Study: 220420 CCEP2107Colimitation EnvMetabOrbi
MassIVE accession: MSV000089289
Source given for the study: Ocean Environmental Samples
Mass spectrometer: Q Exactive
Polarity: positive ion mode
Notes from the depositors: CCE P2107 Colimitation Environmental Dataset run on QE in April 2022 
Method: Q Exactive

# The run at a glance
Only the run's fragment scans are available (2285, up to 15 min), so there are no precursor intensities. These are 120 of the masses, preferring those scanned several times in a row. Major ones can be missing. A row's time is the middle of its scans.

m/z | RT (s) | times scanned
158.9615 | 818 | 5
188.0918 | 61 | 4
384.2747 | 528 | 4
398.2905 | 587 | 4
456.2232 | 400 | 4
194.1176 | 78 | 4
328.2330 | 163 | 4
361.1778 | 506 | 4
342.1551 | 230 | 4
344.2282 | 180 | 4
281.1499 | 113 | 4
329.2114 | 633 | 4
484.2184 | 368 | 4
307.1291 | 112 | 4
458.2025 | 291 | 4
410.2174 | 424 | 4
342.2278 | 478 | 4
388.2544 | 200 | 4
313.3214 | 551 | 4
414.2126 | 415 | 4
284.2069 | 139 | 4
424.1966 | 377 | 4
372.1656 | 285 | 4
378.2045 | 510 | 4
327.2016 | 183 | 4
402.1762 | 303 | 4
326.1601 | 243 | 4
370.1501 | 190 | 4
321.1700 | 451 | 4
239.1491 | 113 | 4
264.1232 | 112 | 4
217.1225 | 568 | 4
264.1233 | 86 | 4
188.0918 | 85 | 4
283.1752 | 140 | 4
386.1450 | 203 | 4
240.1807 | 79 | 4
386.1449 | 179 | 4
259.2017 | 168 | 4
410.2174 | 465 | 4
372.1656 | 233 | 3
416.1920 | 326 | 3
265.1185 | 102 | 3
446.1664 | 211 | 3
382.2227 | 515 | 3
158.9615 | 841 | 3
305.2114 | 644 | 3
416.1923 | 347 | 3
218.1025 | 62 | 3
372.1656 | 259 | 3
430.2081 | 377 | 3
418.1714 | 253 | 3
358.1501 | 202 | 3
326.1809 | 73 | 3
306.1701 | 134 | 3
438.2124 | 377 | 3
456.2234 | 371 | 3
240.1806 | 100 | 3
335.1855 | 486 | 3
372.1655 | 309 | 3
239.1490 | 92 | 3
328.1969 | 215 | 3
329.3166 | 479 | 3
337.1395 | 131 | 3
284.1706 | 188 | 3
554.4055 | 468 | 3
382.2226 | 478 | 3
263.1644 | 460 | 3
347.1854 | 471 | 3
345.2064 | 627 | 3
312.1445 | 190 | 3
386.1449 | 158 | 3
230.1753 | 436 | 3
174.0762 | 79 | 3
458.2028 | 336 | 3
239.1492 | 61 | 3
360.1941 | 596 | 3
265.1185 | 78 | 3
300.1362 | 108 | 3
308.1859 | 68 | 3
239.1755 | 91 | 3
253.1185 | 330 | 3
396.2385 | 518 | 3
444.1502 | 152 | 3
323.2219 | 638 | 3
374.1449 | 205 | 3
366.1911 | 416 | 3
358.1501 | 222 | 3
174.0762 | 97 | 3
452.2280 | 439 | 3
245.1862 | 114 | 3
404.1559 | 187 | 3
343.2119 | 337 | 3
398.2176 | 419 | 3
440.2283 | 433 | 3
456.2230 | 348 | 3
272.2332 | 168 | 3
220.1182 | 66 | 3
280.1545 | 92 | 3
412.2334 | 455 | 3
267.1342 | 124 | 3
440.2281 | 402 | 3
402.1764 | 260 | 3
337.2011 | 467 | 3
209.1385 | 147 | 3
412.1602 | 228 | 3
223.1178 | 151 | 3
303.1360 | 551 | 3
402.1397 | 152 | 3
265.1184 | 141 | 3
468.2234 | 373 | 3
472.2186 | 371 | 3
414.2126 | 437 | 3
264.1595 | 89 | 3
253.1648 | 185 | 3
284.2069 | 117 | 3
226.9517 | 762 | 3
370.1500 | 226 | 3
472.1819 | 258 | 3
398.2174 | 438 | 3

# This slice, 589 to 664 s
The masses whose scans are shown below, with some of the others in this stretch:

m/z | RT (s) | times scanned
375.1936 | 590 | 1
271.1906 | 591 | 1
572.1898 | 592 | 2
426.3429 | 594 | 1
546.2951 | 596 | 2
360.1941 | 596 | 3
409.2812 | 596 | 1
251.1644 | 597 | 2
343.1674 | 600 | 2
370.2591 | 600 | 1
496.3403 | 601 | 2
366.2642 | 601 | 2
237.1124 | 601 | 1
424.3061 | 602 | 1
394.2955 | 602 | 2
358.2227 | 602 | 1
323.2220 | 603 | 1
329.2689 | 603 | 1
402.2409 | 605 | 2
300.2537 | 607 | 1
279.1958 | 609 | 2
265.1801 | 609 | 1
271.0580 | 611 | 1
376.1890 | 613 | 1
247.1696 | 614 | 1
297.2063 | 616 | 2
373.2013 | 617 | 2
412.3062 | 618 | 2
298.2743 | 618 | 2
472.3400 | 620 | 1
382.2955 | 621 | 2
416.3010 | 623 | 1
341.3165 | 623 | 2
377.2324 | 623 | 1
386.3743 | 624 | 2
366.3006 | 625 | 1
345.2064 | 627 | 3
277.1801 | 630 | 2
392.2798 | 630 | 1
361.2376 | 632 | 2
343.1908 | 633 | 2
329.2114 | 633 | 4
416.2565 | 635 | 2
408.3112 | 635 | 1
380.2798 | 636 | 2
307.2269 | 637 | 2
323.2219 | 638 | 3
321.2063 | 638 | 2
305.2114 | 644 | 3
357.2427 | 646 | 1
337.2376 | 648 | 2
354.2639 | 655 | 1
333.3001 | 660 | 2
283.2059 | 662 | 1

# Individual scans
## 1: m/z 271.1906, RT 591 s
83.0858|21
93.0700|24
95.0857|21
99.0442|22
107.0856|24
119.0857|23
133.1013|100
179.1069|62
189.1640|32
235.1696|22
Likely formula C15H26O4 ([M+H]+, ion C15H27O4+).
Assigned peaks: 235.1696 C15H23O2+ (2 H2O lost); 189.1640 C14H21+; 119.0857 C9H11+; 107.0856 C8H11+ (C7H16O4 lost); 99.0442 C5H7O2+ (C10H20O2 lost); 95.0857 C7H11+ (C8H16O4 lost); 93.0700 C7H9+ (C8H18O4 lost); 83.0858 C6H11+ (C9H16O4 lost)

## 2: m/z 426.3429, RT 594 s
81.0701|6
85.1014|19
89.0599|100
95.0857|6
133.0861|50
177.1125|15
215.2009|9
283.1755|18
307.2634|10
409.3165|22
Likely formula C21H44O7 ([M+NH4]+, ion C21H48NO7+). Likely class: Organooxygen compounds.
Ranked candidates for C21H44O7 [M+NH4]+: 0.49 CCCCCCCCCOCCOCCOCCOCCOCCOCCO; 0.51 something else
Assigned peaks: 409.3165 C21H45O7+ (NH3 lost); 307.2634 C20H35O2+; 283.1755 C12H27O7+ (C9H21N lost); 215.2009 C13H27O2+; 177.1125 C8H17O4+; 95.0857 C7H11+; 89.0599 C4H9O2+; 85.1014 C6H13+; 81.0701 C6H9+

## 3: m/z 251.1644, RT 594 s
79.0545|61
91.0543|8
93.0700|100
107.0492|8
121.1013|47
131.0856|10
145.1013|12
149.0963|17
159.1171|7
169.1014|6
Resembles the [M+H-H2O]+ spectrum of Methyl dihydrojasmonate, cis-(+)- (CCCCCC1C(=O)CCC1CC(=O)OC, m/z 209.1536); the precursor differs by +C2H2O. 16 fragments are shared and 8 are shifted. That gives C15H23O3+. The link is tentative.
Assigned peaks: 159.1171 C12H15+ (C3H8O3 lost); 149.0963 C10H13O+ (C5H10O2 lost); 131.0856 C10H11+ (C5H12O3 lost); 121.1013 C9H13+ (C6H10O3 lost); 107.0492 C7H7O+ (C8H16O2 lost); 93.0700 C7H9+ (C8H14O3 lost); 91.0543 C7H7+ (C8H16O3 lost); 79.0545 C6H7+ (C9H16O3 lost)

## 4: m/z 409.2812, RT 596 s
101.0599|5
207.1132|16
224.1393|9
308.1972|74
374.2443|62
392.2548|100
Ion formula probably C21H37N4O4+.
Assigned peaks: 392.2548 C21H34N3O4+ (NH3 lost); 374.2443 C21H32N3O3+ (H2O + NH3 lost); 308.1972 C16H26N3O3+ (C5H11NO lost); 224.1393 C11H18N3O2+ (C10H19NO2 lost); 207.1132 C11H15N2O2+; 101.0599 C5H9O2+

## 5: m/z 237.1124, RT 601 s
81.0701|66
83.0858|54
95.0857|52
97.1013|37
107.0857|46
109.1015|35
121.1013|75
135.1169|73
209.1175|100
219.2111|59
Composition C13H17O4+; not identified further.
Assigned peaks: 209.1175 C12H17O3+ (CO lost); 135.1169 C10H15+ (C3H2O4 lost); 121.1013 C9H13+ (C4H4O4 lost); 109.1015 C8H13+ (C5H4O4 lost); 107.0857 C8H11+ (C5H6O4 lost); 97.1013 C7H13+ (C6H4O4 lost); 95.0857 C7H11+ (C6H6O4 lost); 83.0858 C6H11+ (C7H6O4 lost); 81.0701 C6H9+ (C7H8O4 lost)

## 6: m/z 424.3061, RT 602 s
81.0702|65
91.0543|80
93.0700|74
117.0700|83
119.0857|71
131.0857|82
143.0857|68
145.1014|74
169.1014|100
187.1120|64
Likely formula C24H38O5 ([M+NH4]+, ion C24H42NO5+).
Assigned peaks: 187.1120 C13H15O+; 169.1014 C13H13+; 145.1014 C11H13+; 143.0857 C11H11+; 131.0857 C10H11+; 119.0857 C9H11+; 117.0700 C9H9+; 93.0700 C7H9+; 91.0543 C7H7+; 81.0702 C6H9+

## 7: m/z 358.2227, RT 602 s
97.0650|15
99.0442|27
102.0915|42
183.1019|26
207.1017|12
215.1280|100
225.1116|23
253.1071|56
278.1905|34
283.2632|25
Ion formula probably C18H32NO6+.
Assigned peaks: 225.1116 C12H17O4+ (C6H15NO2 lost); 215.1280 C11H19O4+ (C7H13NO2 lost); 183.1019 C10H15O3+ (C8H17NO3 lost); 99.0442 C5H7O2+; 97.0650 C6H9O+

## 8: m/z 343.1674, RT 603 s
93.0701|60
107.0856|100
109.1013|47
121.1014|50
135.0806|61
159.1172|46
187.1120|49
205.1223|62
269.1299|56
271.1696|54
Ion formula probably C18H28ClO4+. Another ion of the same compound would help confirm this.
Assigned peaks: 271.1696 C18H23O2+; 269.1299 C15H22ClO2+ (C3H6O2 lost); 205.1223 C13H17O2+ (C5H11ClO2 lost); 187.1120 C13H15O+; 159.1172 C12H15+ (C6H13ClO4 lost); 135.0806 C9H11O+; 121.1014 C9H13+; 109.1013 C8H13+; 107.0856 C8H11+; 93.0701 C7H9+

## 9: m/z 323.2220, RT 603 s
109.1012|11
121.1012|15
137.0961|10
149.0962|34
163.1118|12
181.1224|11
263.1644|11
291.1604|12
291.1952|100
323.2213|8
A weak lead: FA 18:4;O2 methyl ester, C19H30O4, [M+H]+.
Assigned peaks: 323.2213 precursor; 291.1952 C18H27O3+ (CH4O lost); 263.1644 C16H23O3+ (C3H8O lost); 181.1224 C11H17O2+ (C8H14O2 lost); 163.1118 C11H15O+ (C8H16O3 lost); 149.0962 C10H13O+ (C9H18O3 lost); 137.0961 C9H13O+ (C10H18O3 lost); 121.1012 C9H13+; 109.1012 C8H13+

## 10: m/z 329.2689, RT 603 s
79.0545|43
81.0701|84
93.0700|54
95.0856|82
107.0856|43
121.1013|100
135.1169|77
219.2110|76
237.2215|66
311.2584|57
Composition C19H37O4+; not identified further.
Assigned peaks: 311.2584 C19H35O3+ (H2O lost); 237.2215 C16H29O+ (C3H8O3 lost); 219.2110 C16H27+; 135.1169 C10H15+; 121.1013 C9H13+; 107.0856 C8H11+; 95.0856 C7H11+; 93.0700 C7H9+; 81.0701 C6H9+; 79.0545 C6H7+

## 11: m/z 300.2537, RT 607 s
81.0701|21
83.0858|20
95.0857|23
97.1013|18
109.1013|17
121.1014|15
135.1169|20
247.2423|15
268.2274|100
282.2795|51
Composition C17H34NO3+; not identified further.
Assigned peaks: 268.2274 C16H30NO2+ (CH4O lost); 135.1169 C10H15+; 121.1014 C9H13+; 109.1013 C8H13+ (C9H21NO3 lost); 97.1013 C7H13+; 95.0857 C7H11+; 83.0858 C6H11+; 81.0701 C6H9+

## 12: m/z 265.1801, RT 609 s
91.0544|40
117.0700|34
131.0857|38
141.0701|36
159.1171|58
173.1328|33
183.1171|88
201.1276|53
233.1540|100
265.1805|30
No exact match. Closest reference: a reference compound, COC(=O)C1=CC(O)C23OC1CC2(C)CCC(C(C)C)O3 ([M+H-2H2O]+ 261.1485), shifted by +4.0313 (+H4). (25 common, 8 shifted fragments) That gives C16H25O3+. The link is tentative.
Assigned peaks: 265.1805 precursor; 233.1540 C15H21O2+ (CH4O lost); 201.1276 C14H17O+; 183.1171 C14H15+; 173.1328 C13H17+ (C3H8O3 lost); 159.1171 C12H15+ (C4H10O3 lost); 131.0857 C10H11+ (C6H14O3 lost); 117.0700 C9H9+ (C7H16O3 lost); 91.0544 C7H7+ (C9H18O3 lost)

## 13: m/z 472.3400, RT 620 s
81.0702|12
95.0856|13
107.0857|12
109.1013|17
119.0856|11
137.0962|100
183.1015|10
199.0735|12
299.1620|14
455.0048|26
Composition C27H47NNaO4+; not identified further. Another ion of the same compound would help confirm this.
Assigned peaks: 299.1620 C17H24NaO3+ (C10H23NO lost); 199.0735 C11H12NaO2+; 183.1015 C10H15O3+; 137.0962 C9H13O+; 119.0856 C9H11+; 109.1013 C8H13+; 107.0857 C8H11+; 95.0856 C7H11+; 81.0702 C6H9+

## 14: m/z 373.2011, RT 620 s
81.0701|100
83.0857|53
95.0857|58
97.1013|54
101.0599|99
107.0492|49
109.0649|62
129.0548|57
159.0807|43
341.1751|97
Composition C22H29O5+; not identified further.
Assigned peaks: 341.1751 C21H25O4+ (CH4O lost); 159.0807 C11H11O+; 129.0548 C6H9O3+; 109.0649 C7H9O+; 107.0492 C7H7O+; 101.0599 C5H9O2+; 97.1013 C7H13+; 95.0857 C7H11+; 83.0857 C6H11+; 81.0701 C6H9+

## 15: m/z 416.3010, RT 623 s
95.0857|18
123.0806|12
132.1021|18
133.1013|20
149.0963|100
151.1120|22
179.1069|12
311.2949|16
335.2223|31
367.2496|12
Likely formula C22H38O6 ([M+NH4]+, ion C22H42NO6+).
Assigned peaks: 335.2223 C20H31O4+; 311.2949 C20H39O2+ (C2H3NO4 lost); 179.1069 C11H15O2+; 151.1120 C10H15O+; 149.0963 C10H13O+; 123.0806 C8H11O+; 95.0857 C7H11+

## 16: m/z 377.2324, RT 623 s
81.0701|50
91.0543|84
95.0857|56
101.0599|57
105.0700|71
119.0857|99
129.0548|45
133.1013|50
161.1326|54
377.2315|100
Likely formula C22H32O5 ([M+H]+, ion C22H33O5+).
Assigned peaks: 377.2315 precursor; 161.1326 C12H17+; 129.0548 C6H9O3+; 119.0857 C9H11+; 105.0700 C8H9+; 101.0599 C5H9O2+; 95.0857 C7H11+; 91.0543 C7H7+; 81.0701 C6H9+

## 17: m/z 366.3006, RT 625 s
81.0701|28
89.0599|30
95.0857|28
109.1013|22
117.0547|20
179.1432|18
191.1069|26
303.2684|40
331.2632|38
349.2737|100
Composition C22H40NO3+; not identified further.
Assigned peaks: 349.2737 C22H37O3+ (NH3 lost); 331.2632 C22H35O2+ (H2O + NH3 lost); 303.2684 C21H35O+ (CH5NO2 lost); 191.1069 C12H15O2+; 179.1432 C12H19O+ (C10H21NO2 lost); 117.0547 C5H9O3+; 109.1013 C8H13+; 95.0857 C7H11+; 81.0701 C6H9+

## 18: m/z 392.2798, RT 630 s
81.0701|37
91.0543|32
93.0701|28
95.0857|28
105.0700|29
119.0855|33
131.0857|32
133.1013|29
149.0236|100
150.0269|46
Likely formula C23H34O4 ([M+NH4]+, ion C23H38NO4+).
Assigned peaks: 149.0236 C8H5O3+; 131.0857 C10H11+; 119.0855 C9H11+; 105.0700 C8H9+; 95.0857 C7H11+; 93.0701 C7H9+; 91.0543 C7H7+; 81.0701 C6H9+

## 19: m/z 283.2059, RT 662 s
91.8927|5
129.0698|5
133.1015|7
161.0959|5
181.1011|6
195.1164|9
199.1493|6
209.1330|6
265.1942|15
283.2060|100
Composition C20H27O+; not identified further.
Assigned peaks: 283.2060 precursor; 209.1330 C16H17+ (C4H10O lost); 199.1493 C15H19+ (C5H8O lost); 195.1164 C15H15+ (C5H12O lost); 181.1011 C14H13+ (C6H14O lost); 161.0959 C11H13O+ (C9H14 lost); 129.0698 C10H9+ (C10H18O lost)

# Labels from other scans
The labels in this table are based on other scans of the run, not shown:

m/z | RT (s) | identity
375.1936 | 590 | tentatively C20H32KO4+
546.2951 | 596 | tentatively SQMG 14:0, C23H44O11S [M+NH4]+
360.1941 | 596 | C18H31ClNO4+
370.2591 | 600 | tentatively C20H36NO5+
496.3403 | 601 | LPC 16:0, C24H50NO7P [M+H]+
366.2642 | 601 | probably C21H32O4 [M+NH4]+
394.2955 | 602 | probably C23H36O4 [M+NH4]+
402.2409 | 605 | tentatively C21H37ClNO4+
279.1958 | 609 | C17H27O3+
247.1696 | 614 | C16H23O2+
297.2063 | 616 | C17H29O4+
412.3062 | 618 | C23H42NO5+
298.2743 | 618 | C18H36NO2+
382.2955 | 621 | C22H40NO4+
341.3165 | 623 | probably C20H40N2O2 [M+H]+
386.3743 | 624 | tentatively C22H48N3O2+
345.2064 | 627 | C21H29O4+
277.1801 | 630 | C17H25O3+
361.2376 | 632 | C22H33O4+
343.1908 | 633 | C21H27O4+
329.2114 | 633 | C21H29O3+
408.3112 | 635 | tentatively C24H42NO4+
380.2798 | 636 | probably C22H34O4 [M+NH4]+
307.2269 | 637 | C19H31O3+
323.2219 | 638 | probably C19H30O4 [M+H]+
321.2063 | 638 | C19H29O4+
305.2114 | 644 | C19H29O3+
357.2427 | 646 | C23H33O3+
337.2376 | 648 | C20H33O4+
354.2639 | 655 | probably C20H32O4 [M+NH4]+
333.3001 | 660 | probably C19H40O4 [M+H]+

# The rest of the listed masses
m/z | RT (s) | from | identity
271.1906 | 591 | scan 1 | probably C15H26O4 [M+H]+
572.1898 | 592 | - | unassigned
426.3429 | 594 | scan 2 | probably C21H44O7 [M+NH4]+
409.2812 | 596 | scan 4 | tentatively C21H37N4O4+
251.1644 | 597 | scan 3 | C15H23O3+
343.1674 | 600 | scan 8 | tentatively C18H28ClO4+
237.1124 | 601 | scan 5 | C13H17O4+
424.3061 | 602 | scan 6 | probably C24H38O5 [M+NH4]+
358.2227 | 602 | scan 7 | tentatively C18H32NO6+
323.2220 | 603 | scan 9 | tentatively FA 18:4;O2 methyl ester, C19H30O4 [M+H]+
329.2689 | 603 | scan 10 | C19H37O4+
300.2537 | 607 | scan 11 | C17H34NO3+
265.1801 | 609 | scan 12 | C16H25O3+
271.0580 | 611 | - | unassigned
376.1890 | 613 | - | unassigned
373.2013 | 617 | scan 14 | C22H29O5+
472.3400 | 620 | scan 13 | probably C27H47NNaO4+
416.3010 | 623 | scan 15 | probably C22H38O6 [M+NH4]+
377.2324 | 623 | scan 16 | probably C22H32O5 [M+H]+
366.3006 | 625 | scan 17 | C22H40NO3+
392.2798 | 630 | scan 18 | probably C23H34O4 [M+NH4]+
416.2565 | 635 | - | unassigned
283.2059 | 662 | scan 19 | C20H27O+